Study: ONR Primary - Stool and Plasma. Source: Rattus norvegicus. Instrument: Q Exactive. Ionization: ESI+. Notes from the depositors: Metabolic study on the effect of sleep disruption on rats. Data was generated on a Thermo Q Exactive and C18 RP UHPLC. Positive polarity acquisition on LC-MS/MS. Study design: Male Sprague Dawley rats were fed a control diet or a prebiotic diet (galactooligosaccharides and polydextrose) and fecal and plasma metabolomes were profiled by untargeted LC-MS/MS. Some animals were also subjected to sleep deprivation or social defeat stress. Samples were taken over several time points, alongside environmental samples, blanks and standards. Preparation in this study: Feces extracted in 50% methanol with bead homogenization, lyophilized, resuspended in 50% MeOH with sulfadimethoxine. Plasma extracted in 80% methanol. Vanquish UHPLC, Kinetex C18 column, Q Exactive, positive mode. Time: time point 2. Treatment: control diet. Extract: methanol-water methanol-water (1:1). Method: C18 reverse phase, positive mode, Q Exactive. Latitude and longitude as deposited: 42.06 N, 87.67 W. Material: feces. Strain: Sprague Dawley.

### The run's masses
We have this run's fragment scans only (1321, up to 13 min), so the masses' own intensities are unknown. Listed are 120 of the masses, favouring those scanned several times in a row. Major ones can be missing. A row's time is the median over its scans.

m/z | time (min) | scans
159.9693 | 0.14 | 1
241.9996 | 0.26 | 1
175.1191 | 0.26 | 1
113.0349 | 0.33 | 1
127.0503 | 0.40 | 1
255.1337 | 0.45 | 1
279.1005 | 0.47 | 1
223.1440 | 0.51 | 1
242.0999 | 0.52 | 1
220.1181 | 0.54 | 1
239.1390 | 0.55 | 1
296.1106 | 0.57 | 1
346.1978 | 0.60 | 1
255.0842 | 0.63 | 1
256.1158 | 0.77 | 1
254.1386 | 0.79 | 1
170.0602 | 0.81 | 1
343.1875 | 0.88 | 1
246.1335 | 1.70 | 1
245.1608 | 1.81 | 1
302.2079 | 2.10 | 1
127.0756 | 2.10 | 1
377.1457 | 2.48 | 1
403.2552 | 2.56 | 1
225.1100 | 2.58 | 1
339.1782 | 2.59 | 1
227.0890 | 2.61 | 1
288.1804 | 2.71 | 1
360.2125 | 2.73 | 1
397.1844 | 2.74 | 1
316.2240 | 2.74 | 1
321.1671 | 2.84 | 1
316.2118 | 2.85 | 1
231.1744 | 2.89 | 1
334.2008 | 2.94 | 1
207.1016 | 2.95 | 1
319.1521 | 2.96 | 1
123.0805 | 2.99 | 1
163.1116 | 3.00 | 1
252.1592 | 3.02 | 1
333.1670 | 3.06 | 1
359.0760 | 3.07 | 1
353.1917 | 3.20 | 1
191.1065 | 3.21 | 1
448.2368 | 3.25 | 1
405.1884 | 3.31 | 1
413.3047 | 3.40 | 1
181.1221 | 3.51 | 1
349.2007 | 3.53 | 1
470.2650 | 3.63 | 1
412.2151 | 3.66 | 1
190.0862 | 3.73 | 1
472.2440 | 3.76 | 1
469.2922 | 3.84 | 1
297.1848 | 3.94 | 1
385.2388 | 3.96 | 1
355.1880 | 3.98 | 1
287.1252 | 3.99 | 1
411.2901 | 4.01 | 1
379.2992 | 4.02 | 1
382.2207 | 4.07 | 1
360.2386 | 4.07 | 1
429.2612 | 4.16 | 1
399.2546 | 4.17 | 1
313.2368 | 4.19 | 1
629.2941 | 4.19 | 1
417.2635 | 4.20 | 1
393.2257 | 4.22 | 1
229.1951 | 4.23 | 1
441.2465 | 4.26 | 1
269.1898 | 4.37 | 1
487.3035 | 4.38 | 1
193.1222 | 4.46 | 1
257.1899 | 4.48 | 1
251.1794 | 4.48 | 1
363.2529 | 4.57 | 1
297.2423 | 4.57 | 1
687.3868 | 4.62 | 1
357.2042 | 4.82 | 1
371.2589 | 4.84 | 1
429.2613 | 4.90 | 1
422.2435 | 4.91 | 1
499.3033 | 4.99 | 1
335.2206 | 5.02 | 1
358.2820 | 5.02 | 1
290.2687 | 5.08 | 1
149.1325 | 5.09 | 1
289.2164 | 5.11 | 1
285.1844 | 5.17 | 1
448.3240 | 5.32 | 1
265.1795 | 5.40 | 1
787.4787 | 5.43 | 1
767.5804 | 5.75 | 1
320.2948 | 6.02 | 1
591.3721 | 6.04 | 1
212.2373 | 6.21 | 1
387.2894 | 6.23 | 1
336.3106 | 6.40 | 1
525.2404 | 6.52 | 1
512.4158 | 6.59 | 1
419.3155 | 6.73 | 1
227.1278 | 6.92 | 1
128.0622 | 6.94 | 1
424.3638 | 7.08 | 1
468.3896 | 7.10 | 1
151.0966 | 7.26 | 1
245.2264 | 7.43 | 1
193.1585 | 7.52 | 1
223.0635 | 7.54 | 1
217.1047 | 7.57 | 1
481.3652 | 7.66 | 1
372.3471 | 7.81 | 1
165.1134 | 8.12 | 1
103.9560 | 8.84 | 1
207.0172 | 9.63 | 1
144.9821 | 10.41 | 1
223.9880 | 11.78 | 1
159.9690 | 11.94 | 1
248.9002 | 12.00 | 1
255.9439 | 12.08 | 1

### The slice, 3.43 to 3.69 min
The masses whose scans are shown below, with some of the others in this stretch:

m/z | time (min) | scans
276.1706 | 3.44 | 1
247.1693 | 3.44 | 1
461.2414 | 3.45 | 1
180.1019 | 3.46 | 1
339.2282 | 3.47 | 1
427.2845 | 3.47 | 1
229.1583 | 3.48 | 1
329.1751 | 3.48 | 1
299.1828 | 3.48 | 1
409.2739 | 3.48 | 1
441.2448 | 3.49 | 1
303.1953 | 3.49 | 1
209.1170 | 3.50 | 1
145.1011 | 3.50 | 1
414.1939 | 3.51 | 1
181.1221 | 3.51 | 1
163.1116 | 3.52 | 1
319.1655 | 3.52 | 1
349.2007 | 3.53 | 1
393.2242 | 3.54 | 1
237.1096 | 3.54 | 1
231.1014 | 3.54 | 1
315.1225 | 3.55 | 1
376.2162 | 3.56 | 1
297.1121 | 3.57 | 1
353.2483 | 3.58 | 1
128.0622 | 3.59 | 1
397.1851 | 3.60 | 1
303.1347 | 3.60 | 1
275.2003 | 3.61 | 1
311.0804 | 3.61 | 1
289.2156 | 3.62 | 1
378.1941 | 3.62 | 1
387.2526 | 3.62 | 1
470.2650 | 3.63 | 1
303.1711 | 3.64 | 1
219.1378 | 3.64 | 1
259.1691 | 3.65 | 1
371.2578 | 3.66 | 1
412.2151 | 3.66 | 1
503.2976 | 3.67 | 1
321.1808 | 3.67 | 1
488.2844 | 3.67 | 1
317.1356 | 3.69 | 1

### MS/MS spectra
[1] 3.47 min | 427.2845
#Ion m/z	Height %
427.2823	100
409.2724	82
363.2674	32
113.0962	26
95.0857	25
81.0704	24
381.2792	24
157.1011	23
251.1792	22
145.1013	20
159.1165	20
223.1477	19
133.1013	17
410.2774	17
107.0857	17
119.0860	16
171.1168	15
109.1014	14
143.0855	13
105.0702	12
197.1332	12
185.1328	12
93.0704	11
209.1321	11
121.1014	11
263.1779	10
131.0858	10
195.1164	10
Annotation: Mass differences fit CH2O2 to 381.2792. Small ions: 171.1168 C13H15+, 157.1011 C12H13+, 145.1013 C11H13+, 143.0855 C11H11+, 133.1013 C10H13+, 131.0858 C10H11+, 121.1014 C9H13+, 119.0860 C9H11+, 113.0962 C7H13O+, 109.1014 C8H13+, 107.0857 C8H11+, 105.0702 C8H9+, 95.0857 C7H11+, 93.0704 C7H9+, 81.0704 C6H9+. Formula: undetermined. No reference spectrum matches.

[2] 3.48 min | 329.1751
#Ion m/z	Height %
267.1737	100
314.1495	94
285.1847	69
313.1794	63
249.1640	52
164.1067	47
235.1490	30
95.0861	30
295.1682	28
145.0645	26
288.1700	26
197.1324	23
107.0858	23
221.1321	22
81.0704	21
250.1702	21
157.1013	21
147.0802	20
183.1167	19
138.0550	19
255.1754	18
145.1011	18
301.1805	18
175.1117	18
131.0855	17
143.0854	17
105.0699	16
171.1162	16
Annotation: Ion formula probably C20H25O4+. Confidence 0.80.
Peak formulas, by exact mass: 301.1805 C19H25O3+ (CO lost) | 285.1847 C19H25O2+ (CO2 lost) | 255.1754 C18H23O+ (C2H2O3 lost) | 249.1640 C19H21+ (CH4O4 lost) | 235.1490 C18H19+ (C2H6O4 lost) | 221.1321 C17H17+ | 197.1324 C15H17+ | 183.1167 C14H15+ | 175.1117 C12H15O+ | 157.1013 C12H13+ | 147.0802 C10H11O+ | 145.1011 C11H13+ | 145.0645 C10H9O+ | 143.0854 C11H11+ | 131.0855 C10H11+ | 107.0858 C8H11+ | 105.0699 C8H9+ | 95.0861 C7H11+ | 81.0704 C6H9+

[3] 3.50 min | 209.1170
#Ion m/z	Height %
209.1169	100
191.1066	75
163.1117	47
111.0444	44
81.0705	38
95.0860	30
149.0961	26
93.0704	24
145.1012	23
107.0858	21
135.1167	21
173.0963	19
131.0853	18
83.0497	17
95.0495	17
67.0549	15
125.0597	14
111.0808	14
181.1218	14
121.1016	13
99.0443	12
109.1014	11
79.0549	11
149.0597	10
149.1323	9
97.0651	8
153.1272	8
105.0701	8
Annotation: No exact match. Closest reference: 5-(6-Methyl-6-hydroxyheptyl)furan-2(5H)-one, CC(C)(O)CCCCCC1C=CC(=O)O1 ([M+H-H2O]+ 195.1380), shifted by +13.9793 (+O -H2). Ion formula C12H17O3+. The scaffold is a hypothesis.
Peak formulas, by exact mass: 209.1169 precursor | 191.1066 C12H15O2+ (H2O lost) | 173.0963 C12H13O+ (2 H2O lost) | 163.1117 C11H15O+ (CH2O2 lost) | 149.0961 C10H13O+ (C2H4O2 lost) | 149.0597 C9H9O2+ (C3H8O lost) | 135.1167 C10H15+ (C2H2O3 lost) | 131.0853 C10H11+ (C2H6O3 lost) | 125.0597 C7H9O2+ (C5H8O lost) | 121.1016 C9H13+ (C3H4O3 lost) | 111.0808 C7H11O+ (C5H6O2 lost) | 111.0444 C6H7O2+ (C6H10O lost) | 109.1014 C8H13+ | 107.0858 C8H11+ | 105.0701 C8H9+ | 99.0443 C5H7O2+ | 97.0651 C6H9O+ | 95.0860 C7H11+ | 95.0495 C6H7O+ | 93.0704 C7H9+ | 83.0497 C5H7O+ | 81.0705 C6H9+ | 79.0549 C6H7+ | 67.0549 C5H7+

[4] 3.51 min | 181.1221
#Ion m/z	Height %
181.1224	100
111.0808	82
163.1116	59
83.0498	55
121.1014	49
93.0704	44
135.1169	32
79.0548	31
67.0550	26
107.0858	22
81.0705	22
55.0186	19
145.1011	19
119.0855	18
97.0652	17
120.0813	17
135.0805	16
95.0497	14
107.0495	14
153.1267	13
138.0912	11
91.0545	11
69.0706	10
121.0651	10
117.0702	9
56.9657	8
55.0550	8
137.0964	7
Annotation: [M+H]+ of C11H16O2. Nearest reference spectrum Dihydroactinidiolide, CC1(C)CCCC2(C)OC(=O)C=C12; the fit is partial, so an isomer is as likely.
Peak formulas, by exact mass: 181.1224 precursor | 163.1116 C11H15O+ (H2O lost) | 145.1011 C11H13+ (2 H2O lost) | 135.1169 C10H15+ (CH2O2 lost) | 121.1014 C9H13+ (C2H4O2 lost) | 121.0651 C8H9O+ (C3H8O lost) | 119.0855 C9H11+ (C2H6O2 lost) | 111.0808 C7H11O+ (C4H6O lost) | 107.0858 C8H11+ (C3H6O2 lost) | 107.0495 C7H7O+ (C4H10O lost) | 97.0652 C6H9O+ (C5H8O lost) | 95.0497 C6H7O+ (C5H10O lost) | 93.0704 C7H9+ (C4H8O2 lost) | 91.0545 C7H7+ (C4H10O2 lost) | 81.0705 C6H9+ | 79.0548 C6H7+ | 69.0706 C5H9+ | 67.0550 C5H7+ | 55.0550 C4H7+ | 55.0186 C3H3O+

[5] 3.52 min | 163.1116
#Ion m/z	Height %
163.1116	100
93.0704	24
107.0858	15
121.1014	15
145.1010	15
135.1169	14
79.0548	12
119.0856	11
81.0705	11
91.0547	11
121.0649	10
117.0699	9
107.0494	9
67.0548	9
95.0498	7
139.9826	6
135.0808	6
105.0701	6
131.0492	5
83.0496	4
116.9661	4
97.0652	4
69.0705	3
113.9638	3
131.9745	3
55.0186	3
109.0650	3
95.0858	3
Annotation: Elutes with scan 4, and the two masses fit one molecule, C11H16O2, as [M+H]+ there and [M+H-H2O]+ here. The ion is then C11H15O+.
Peak formulas, by exact mass: 163.1116 precursor | 145.1010 C11H13+ (H2O lost) | 135.1169 C10H15+ (CO lost) | 135.0808 C9H11O+ (C2H4 lost) | 121.1014 C9H13+ (C2H2O lost) | 121.0649 C8H9O+ (C3H6 lost) | 119.0856 C9H11+ (C2H4O lost) | 117.0699 C9H9+ (C2H6O lost) | 109.0650 C7H9O+ (C4H6 lost) | 107.0858 C8H11+ (C3H4O lost) | 107.0494 C7H7O+ (C4H8 lost) | 105.0701 C8H9+ (C3H6O lost) | 97.0652 C6H9O+ (C5H6 lost) | 95.0858 C7H11+ (C4H4O lost) | 95.0498 C6H7O+ (C5H8 lost) | 93.0704 C7H9+ (C4H6O lost) | 91.0547 C7H7+ (C4H8O lost) | 83.0496 C5H7O+ (C6H8 lost) | 81.0705 C6H9+ (C5H6O lost) | 79.0548 C6H7+ (C5H8O lost) | 69.0705 C5H9+ (C6H6O lost) | 67.0548 C5H7+ (C6H8O lost) | 55.0186 C3H3O+

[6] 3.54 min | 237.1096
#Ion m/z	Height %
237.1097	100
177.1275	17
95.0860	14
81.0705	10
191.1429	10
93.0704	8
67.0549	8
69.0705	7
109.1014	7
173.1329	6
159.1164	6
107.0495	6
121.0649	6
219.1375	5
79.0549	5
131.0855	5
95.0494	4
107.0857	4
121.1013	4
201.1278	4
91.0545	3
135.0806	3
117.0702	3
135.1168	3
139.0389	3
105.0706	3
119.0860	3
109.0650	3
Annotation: Ion formula probably C11H18NaO4+. Confidence 0.52.
Peak formulas, by exact mass: 237.1097 precursor | 139.0389 C7H7O3+ | 135.1168 C10H15+ | 135.0806 C9H11O+ | 131.0855 C10H11+ | 121.1013 C9H13+ | 121.0649 C8H9O+ | 119.0860 C9H11+ | 117.0702 C9H9+ | 109.1014 C8H13+ | 109.0650 C7H9O+ | 107.0857 C8H11+ | 107.0495 C7H7O+ | 105.0706 C8H9+ | 95.0860 C7H11+ | 95.0494 C6H7O+ | 93.0704 C7H9+ | 91.0545 C7H7+ | 81.0705 C6H9+ | 79.0549 C6H7+ | 69.0705 C5H9+ | 67.0549 C5H7+

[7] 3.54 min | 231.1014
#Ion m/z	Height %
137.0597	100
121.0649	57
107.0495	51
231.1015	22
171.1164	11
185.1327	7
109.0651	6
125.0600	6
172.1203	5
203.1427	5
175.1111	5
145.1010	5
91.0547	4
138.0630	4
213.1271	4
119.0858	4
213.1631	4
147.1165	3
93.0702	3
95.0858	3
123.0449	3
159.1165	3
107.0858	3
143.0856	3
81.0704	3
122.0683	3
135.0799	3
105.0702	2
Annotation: Tentative: Dihydroresveratrol (C14H14O3, [M+H]+), Oc1ccc(CCc2cc(O)cc(O)c2)cc1, or a close isomer. Class: Phenylpropanoids and polyketides > Stilbenes.
Peak formulas, by exact mass: 231.1015 precursor | 137.0597 C8H9O2+ (C6H6O lost) | 125.0600 C7H9O2+ | 123.0449 C7H7O2+ | 121.0649 C8H9O+ | 109.0651 C7H9O+ | 107.0495 C7H7O+ | 93.0702 C7H9+ | 91.0547 C7H7+ | 81.0704 C6H9+

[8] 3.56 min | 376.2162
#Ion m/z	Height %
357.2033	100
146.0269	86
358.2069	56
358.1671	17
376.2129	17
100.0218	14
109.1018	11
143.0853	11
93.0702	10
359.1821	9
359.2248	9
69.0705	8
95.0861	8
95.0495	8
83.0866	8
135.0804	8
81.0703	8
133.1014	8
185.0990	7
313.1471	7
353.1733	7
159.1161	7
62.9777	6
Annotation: Composition C20H32NaO5+; not identified further. What was isolated is the M+1 isotope of that ion.

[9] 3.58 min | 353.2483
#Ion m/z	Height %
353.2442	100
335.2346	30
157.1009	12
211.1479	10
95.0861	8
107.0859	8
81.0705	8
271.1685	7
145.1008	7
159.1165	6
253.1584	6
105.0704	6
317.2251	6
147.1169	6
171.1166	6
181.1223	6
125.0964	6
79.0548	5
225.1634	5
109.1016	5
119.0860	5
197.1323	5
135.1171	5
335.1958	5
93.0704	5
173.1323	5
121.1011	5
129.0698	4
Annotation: Small ions: 147.1169 C11H15+, 135.1171 C10H15+, 129.0698 C10H9+, 125.0964 C8H13O+, 121.1011 C9H13+, 119.0860 C9H11+, 109.1016 C8H13+, 107.0859 C8H11+, 105.0704 C8H9+, 95.0861 C7H11+, 93.0704 C7H9+, 81.0705 C6H9+, 79.0548 C6H7+. Formula: undetermined. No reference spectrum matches.

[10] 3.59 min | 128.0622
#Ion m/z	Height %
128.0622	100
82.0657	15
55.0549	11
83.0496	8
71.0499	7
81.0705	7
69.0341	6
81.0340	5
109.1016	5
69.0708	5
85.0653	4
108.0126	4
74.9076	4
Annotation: Formula: undetermined. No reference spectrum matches.

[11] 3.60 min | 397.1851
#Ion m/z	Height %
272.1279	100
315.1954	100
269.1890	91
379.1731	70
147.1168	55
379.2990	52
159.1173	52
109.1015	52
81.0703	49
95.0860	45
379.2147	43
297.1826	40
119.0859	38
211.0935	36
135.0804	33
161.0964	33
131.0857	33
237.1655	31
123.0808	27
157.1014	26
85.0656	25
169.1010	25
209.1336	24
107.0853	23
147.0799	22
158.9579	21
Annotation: Small ions: 159.1173 C12H15+, 157.1014 C12H13+, 147.1168 C11H15+, 135.0804 C9H11O+, 131.0857 C10H11+, 123.0808 C8H11O+, 119.0859 C9H11+, 109.1015 C8H13+, 107.0853 C8H11+, 95.0860 C7H11+, 81.0703 C6H9+. Formula: undetermined. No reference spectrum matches.

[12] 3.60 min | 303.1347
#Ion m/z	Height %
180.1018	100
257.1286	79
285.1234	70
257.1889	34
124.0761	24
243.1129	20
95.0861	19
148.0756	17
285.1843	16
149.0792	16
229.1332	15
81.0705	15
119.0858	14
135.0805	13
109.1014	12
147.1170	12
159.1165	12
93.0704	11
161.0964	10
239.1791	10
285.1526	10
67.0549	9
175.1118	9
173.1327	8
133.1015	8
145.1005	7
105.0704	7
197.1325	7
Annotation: Ion formula probably C16H19N2O4+. A better scan would help confirm this. Confidence 0.79.
Peak formulas, by exact mass: 285.1234 C16H17N2O3+ (H2O lost) | 257.1286 C15H17N2O2+ (CH2O2 lost) | 243.1129 C14H15N2O2+ (C2H4O2 lost) | 229.1332 C14H17N2O+ (C2H2O3 lost) | 197.1325 C15H17+ | 180.1018 C10H14NO2+ | 175.1118 C12H15O+ | 173.1327 C13H17+ | 161.0964 C11H13O+ | 159.1165 C12H15+ | 148.0756 C9H10NO+ | 147.1170 C11H15+ | 135.0805 C9H11O+ | 133.1015 C10H13+ | 124.0761 C7H10NO+ | 119.0858 C9H11+ | 109.1014 C8H13+ | 105.0704 C8H9+ | 95.0861 C7H11+ | 93.0704 C7H9+ | 81.0705 C6H9+ | 67.0549 C5H7+

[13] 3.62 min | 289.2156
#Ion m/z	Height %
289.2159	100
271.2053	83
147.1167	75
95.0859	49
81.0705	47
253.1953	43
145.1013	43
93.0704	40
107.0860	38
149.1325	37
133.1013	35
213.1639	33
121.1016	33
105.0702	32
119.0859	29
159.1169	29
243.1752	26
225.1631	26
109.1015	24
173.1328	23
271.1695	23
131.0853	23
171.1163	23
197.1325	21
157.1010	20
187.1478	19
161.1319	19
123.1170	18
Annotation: [M+H]+ of C19H28O2. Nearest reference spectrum Dehydroepiandrosterone, CC12CCC3C(CC=C4CC(O)CCC43C)C1CCC2=O; the fit is partial, so an isomer is as likely.
Peak formulas, by exact mass: 289.2159 precursor | 271.2053 C19H27O+ (H2O lost) | 253.1953 C19H25+ (2 H2O lost) | 213.1639 C16H21+ (C3H8O2 lost) | 187.1478 C14H19+ | 173.1328 C13H17+ | 171.1163 C13H15+ | 161.1319 C12H17+ | 159.1169 C12H15+ | 157.1010 C12H13+ | 149.1325 C11H17+ | 147.1167 C11H15+ | 145.1013 C11H13+ | 133.1013 C10H13+ | 131.0853 C10H11+ | 121.1016 C9H13+ | 119.0859 C9H11+ | 109.1015 C8H13+ | 107.0860 C8H11+ | 105.0702 C8H9+ | 95.0859 C7H11+ | 93.0704 C7H9+ | 81.0705 C6H9+

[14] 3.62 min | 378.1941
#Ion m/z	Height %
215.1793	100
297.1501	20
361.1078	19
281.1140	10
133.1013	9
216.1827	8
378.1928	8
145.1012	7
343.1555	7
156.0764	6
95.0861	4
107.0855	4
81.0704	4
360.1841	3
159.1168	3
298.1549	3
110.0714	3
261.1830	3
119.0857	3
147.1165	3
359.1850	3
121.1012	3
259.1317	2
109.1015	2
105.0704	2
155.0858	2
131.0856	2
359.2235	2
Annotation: Candidate ion formulas, none certain: C20H29ClN3O2+, score 0.57; C19H29N3O3P+, score 0.18. Top candidate: [M+H]+ of C20H28ClN3O2. Assuming C20H29ClN3O2+: fragments: 215.1793 C16H23+, 156.0764 C6H10N3O2+, 145.1012 C11H13+, 133.1013 C10H13+. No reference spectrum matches.

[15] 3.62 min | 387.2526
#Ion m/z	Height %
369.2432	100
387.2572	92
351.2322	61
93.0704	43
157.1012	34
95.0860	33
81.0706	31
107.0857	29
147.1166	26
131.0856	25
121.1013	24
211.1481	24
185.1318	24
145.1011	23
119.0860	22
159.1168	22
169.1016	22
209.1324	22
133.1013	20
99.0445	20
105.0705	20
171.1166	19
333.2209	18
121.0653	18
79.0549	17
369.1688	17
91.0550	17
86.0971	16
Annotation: Mass differences fit H2O to 369.2432, 2 H2O to 351.2322, 3 H2O to 333.2209. Small ions: 169.1016 C13H13+, 159.1168 C12H15+, 157.1012 C12H13+, 145.1011 C11H13+, 133.1013 C10H13+, 131.0856 C10H11+, 121.1013 C9H13+, 121.0653 C8H9O+, 119.0860 C9H11+, 107.0857 C8H11+, 105.0705 C8H9+, 99.0445 C5H7O2+, 95.0860 C7H11+, 93.0704 C7H9+, 86.0971 C5H12N+, 79.0549 C6H7+. Possible markers: 86.0971 (leucine or isoleucine immonium). Formula: undetermined. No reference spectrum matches.

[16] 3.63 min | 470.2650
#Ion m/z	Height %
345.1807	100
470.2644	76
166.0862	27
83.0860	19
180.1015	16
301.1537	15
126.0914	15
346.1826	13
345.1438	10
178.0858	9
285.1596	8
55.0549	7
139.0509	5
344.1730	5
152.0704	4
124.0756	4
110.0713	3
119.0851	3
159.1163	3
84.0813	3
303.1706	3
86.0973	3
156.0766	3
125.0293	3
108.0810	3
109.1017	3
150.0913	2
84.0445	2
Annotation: Ion formula probably C26H36N3O5+. May be an in-source fragment. Confidence 0.88.
Peak formulas, by exact mass: 470.2644 precursor | 345.1807 C19H25N2O4+ | 285.1596 C17H21N2O2+ | 180.1015 C10H14NO2+ | 178.0858 C10H12NO2+ | 166.0862 C9H12NO2+ | 152.0704 C8H10NO2+ | 139.0509 C6H7N2O2+ | 126.0914 C7H12NO+ | 124.0756 C7H10NO+ | 83.0860 C6H11+ | 55.0549 C4H7+

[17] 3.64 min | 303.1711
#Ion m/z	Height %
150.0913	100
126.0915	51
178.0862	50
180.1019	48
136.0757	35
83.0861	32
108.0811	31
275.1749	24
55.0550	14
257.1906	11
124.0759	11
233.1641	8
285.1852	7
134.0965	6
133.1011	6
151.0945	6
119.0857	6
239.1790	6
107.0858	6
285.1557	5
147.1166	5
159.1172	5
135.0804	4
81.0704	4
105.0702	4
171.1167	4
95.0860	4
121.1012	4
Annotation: Composition C17H23N2O3+; not identified further. Confidence 0.99.
Peak formulas, by exact mass: 180.1019 C10H14NO2+ | 178.0862 C10H12NO2+ | 171.1167 C13H15+ | 159.1172 C12H15+ | 150.0913 C9H12NO+ | 147.1166 C11H15+ | 136.0757 C8H10NO+ | 135.0804 C9H11O+ | 134.0965 C9H12N+ | 133.1011 C10H13+ | 126.0915 C7H12NO+ | 124.0759 C7H10NO+ | 121.1012 C9H13+ | 119.0857 C9H11+ | 108.0811 C7H10N+ | 107.0858 C8H11+ | 105.0702 C8H9+ | 95.0860 C7H11+ | 83.0861 C6H11+ | 81.0704 C6H9+ | 55.0550 C4H7+

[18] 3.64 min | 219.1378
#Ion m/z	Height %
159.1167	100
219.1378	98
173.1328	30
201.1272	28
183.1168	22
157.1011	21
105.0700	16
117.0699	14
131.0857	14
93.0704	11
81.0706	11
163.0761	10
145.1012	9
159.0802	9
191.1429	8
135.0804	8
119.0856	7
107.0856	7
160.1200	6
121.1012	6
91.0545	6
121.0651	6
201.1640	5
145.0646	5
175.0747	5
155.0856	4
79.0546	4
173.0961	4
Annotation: Composition C14H19O2+; not identified further. Confidence 1.00.
Peak formulas, by exact mass: 219.1378 precursor | 201.1272 C14H17O+ (H2O lost) | 191.1429 C13H19O+ (CO lost) | 183.1168 C14H15+ (2 H2O lost) | 173.1328 C13H17+ (CH2O2 lost) | 163.0761 C10H11O2+ (C4H8 lost) | 159.1167 C12H15+ (C2H4O2 lost) | 159.0802 C11H11O+ (C3H8O lost) | 157.1011 C12H13+ (C2H6O2 lost) | 155.0856 C12H11+ | 145.1012 C11H13+ (C3H6O2 lost) | 145.0646 C10H9O+ (C4H10O lost) | 135.0804 C9H11O+ (C5H8O lost) | 131.0857 C10H11+ (C4H8O2 lost) | 121.1012 C9H13+ (C5H6O2 lost) | 121.0651 C8H9O+ (C6H10O lost) | 119.0856 C9H11+ | 117.0699 C9H9+ | 107.0856 C8H11+ | 105.0700 C8H9+ | 93.0704 C7H9+ | 91.0545 C7H7+ | 81.0706 C6H9+ | 79.0546 C6H7+

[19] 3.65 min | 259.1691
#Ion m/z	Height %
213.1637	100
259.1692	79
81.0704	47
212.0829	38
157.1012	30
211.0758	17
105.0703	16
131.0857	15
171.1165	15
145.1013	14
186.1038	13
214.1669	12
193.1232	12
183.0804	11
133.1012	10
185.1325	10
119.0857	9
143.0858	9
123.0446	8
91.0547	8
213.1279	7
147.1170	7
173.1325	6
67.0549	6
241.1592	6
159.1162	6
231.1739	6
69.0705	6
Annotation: Composition C17H23O2+; not identified further. Confidence 1.00.
Peak formulas, by exact mass: 259.1692 precursor | 241.1592 C17H21O+ (H2O lost) | 213.1637 C16H21+ (CH2O2 lost) | 213.1279 C15H17O+ (C2H6O lost) | 193.1232 C12H17O2+ (C5H6 lost) | 186.1038 C13H14O+• | 185.1325 C14H17+ (C3H6O2 lost) | 173.1325 C13H17+ (C4H6O2 lost) | 171.1165 C13H15+ (C4H8O2 lost) | 157.1012 C12H13+ | 147.1170 C11H15+ | 145.1013 C11H13+ | 143.0858 C11H11+ | 133.1012 C10H13+ | 131.0857 C10H11+ | 123.0446 C7H7O2+ | 119.0857 C9H11+ | 105.0703 C8H9+ | 91.0547 C7H7+ | 81.0704 C6H9+ | 69.0705 C5H9+ | 67.0549 C5H7+

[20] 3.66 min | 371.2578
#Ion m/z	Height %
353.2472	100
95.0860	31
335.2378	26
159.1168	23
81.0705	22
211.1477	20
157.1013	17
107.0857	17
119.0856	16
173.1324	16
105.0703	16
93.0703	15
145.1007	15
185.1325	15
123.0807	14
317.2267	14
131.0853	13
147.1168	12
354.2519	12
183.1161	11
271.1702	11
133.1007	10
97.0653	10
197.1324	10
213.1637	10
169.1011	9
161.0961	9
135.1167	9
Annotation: Ion C24H35O3+, likely [M+H-2H2O]+ of C24H38O5; structure open. Confidence 0.77. Likely class: Steroids and steroid derivatives.
Peak formulas, by exact mass: 335.2378 C24H31O+ (2 H2O lost) | 317.2267 C24H29+ (3 H2O lost) | 271.1702 C18H23O2+ | 213.1637 C16H21+ | 211.1477 C16H19+ | 197.1324 C15H17+ | 185.1325 C14H17+ | 173.1324 C13H17+ | 169.1011 C13H13+ | 161.0961 C11H13O+ | 159.1168 C12H15+ | 157.1013 C12H13+ | 147.1168 C11H15+ | 145.1007 C11H13+ | 135.1167 C10H15+ | 133.1007 C10H13+ | 131.0853 C10H11+ | 123.0807 C8H11O+ | 119.0856 C9H11+ | 107.0857 C8H11+ | 105.0703 C8H9+ | 97.0653 C6H9O+ | 95.0860 C7H11+ | 93.0703 C7H9+ | 81.0705 C6H9+
Chance of each structure for C24H38O5 [M+H-2H2O]+: CC(CCC(=O)O)C1CCC2C3C(=CC(O)C12C)C1(C)CCC(O)CC1CC3O: 0.12 | CC(CCC(=O)O)C1CCC2C3C(=O)C(O)C4CC(O)CCC4(C)C3CCC12C: 0.10 | CC(CCC(=O)O)C1CCC2C3C(O)C=C4CC(O)CCC4(C)C3C(O)CC12C: 0.03 | other: 0.75

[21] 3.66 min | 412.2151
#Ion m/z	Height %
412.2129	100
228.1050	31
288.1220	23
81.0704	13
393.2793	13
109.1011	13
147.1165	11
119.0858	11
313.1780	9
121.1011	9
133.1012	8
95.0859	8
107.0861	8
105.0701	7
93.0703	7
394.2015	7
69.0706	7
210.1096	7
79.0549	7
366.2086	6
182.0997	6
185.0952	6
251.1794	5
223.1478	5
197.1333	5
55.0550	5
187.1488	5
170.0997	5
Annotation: Small ions: 133.1012 C10H13+, 121.1011 C9H13+, 119.0858 C9H11+, 109.1011 C8H13+, 107.0861 C8H11+, 105.0701 C8H9+, 95.0859 C7H11+, 93.0703 C7H9+, 81.0704 C6H9+, 79.0549 C6H7+. Formula: undetermined. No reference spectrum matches.

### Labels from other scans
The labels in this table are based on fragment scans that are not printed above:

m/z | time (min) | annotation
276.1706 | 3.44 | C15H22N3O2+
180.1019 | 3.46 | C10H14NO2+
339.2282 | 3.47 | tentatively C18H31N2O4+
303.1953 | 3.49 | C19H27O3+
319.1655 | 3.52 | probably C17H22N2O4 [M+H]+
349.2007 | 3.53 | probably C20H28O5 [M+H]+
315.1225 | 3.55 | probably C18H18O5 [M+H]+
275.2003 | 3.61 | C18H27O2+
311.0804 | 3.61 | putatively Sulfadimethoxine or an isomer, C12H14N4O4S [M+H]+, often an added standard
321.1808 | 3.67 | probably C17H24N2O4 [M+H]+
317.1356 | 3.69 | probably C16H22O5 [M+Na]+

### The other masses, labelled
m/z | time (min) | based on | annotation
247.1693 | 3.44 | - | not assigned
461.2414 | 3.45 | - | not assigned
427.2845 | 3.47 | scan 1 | not assigned
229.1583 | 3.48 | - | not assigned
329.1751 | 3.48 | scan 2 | tentatively C20H25O4+
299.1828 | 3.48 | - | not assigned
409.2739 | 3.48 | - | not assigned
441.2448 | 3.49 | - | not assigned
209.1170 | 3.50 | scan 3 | C12H17O3+
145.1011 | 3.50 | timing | probably [M+H-2H2O]+ of the molecule that gives 181.1221 (tentatively Dihydroactinidiolide or an isomer)
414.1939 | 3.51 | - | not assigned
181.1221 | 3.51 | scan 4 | tentatively Dihydroactinidiolide or an isomer, C11H16O2 [M+H]+
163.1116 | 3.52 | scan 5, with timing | probably [M+H-H2O]+ of the molecule that gives 181.1221 (tentatively Dihydroactinidiolide or an isomer)
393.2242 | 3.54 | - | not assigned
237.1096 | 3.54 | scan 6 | tentatively C11H18NaO4+
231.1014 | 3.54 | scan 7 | tentatively Dihydroresveratrol or an isomer, C14H14O3 [M+H]+
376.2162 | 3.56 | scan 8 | perhaps an isotope peak of C20H32NaO5+
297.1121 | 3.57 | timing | probably [M+H-H2O]+ of the molecule that gives 315.1225 (C18H18O5)
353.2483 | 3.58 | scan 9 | not assigned
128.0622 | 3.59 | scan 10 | not assigned
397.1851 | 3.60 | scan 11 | not assigned
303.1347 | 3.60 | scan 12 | tentatively C16H19N2O4+
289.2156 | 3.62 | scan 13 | tentatively Dehydroepiandrosterone or an isomer, C19H28O2 [M+H]+
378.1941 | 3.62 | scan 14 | not assigned
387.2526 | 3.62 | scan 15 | not assigned
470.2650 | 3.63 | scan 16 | tentatively C26H36N3O5+
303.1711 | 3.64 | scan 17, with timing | probably [M+H-H2O]+ of the molecule that gives 321.1808 (C17H24N2O4)
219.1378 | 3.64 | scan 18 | C14H19O2+
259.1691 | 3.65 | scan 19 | C17H23O2+
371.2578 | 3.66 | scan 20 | probably C24H38O5 [M+H-2H2O]+
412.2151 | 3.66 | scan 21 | not assigned
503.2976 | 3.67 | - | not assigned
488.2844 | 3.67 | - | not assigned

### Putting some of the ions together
- At 3.51 min, 3 masses probably come from one molecule, tentatively Dihydroactinidiolide or an isomer (C11H16O2): 181.1221 [M+H]+, 163.1116 [M+H-H2O]+ and 145.1011 [M+H-2H2O]+.
- At 3.55 min, 2 masses probably come from one molecule, C18H18O5: 315.1225 [M+H]+ and 297.1121 [M+H-H2O]+.
- At 3.67 min, 2 masses probably come from one molecule, C17H24N2O4: 321.1808 [M+H]+ and 303.1711 [M+H-H2O]+.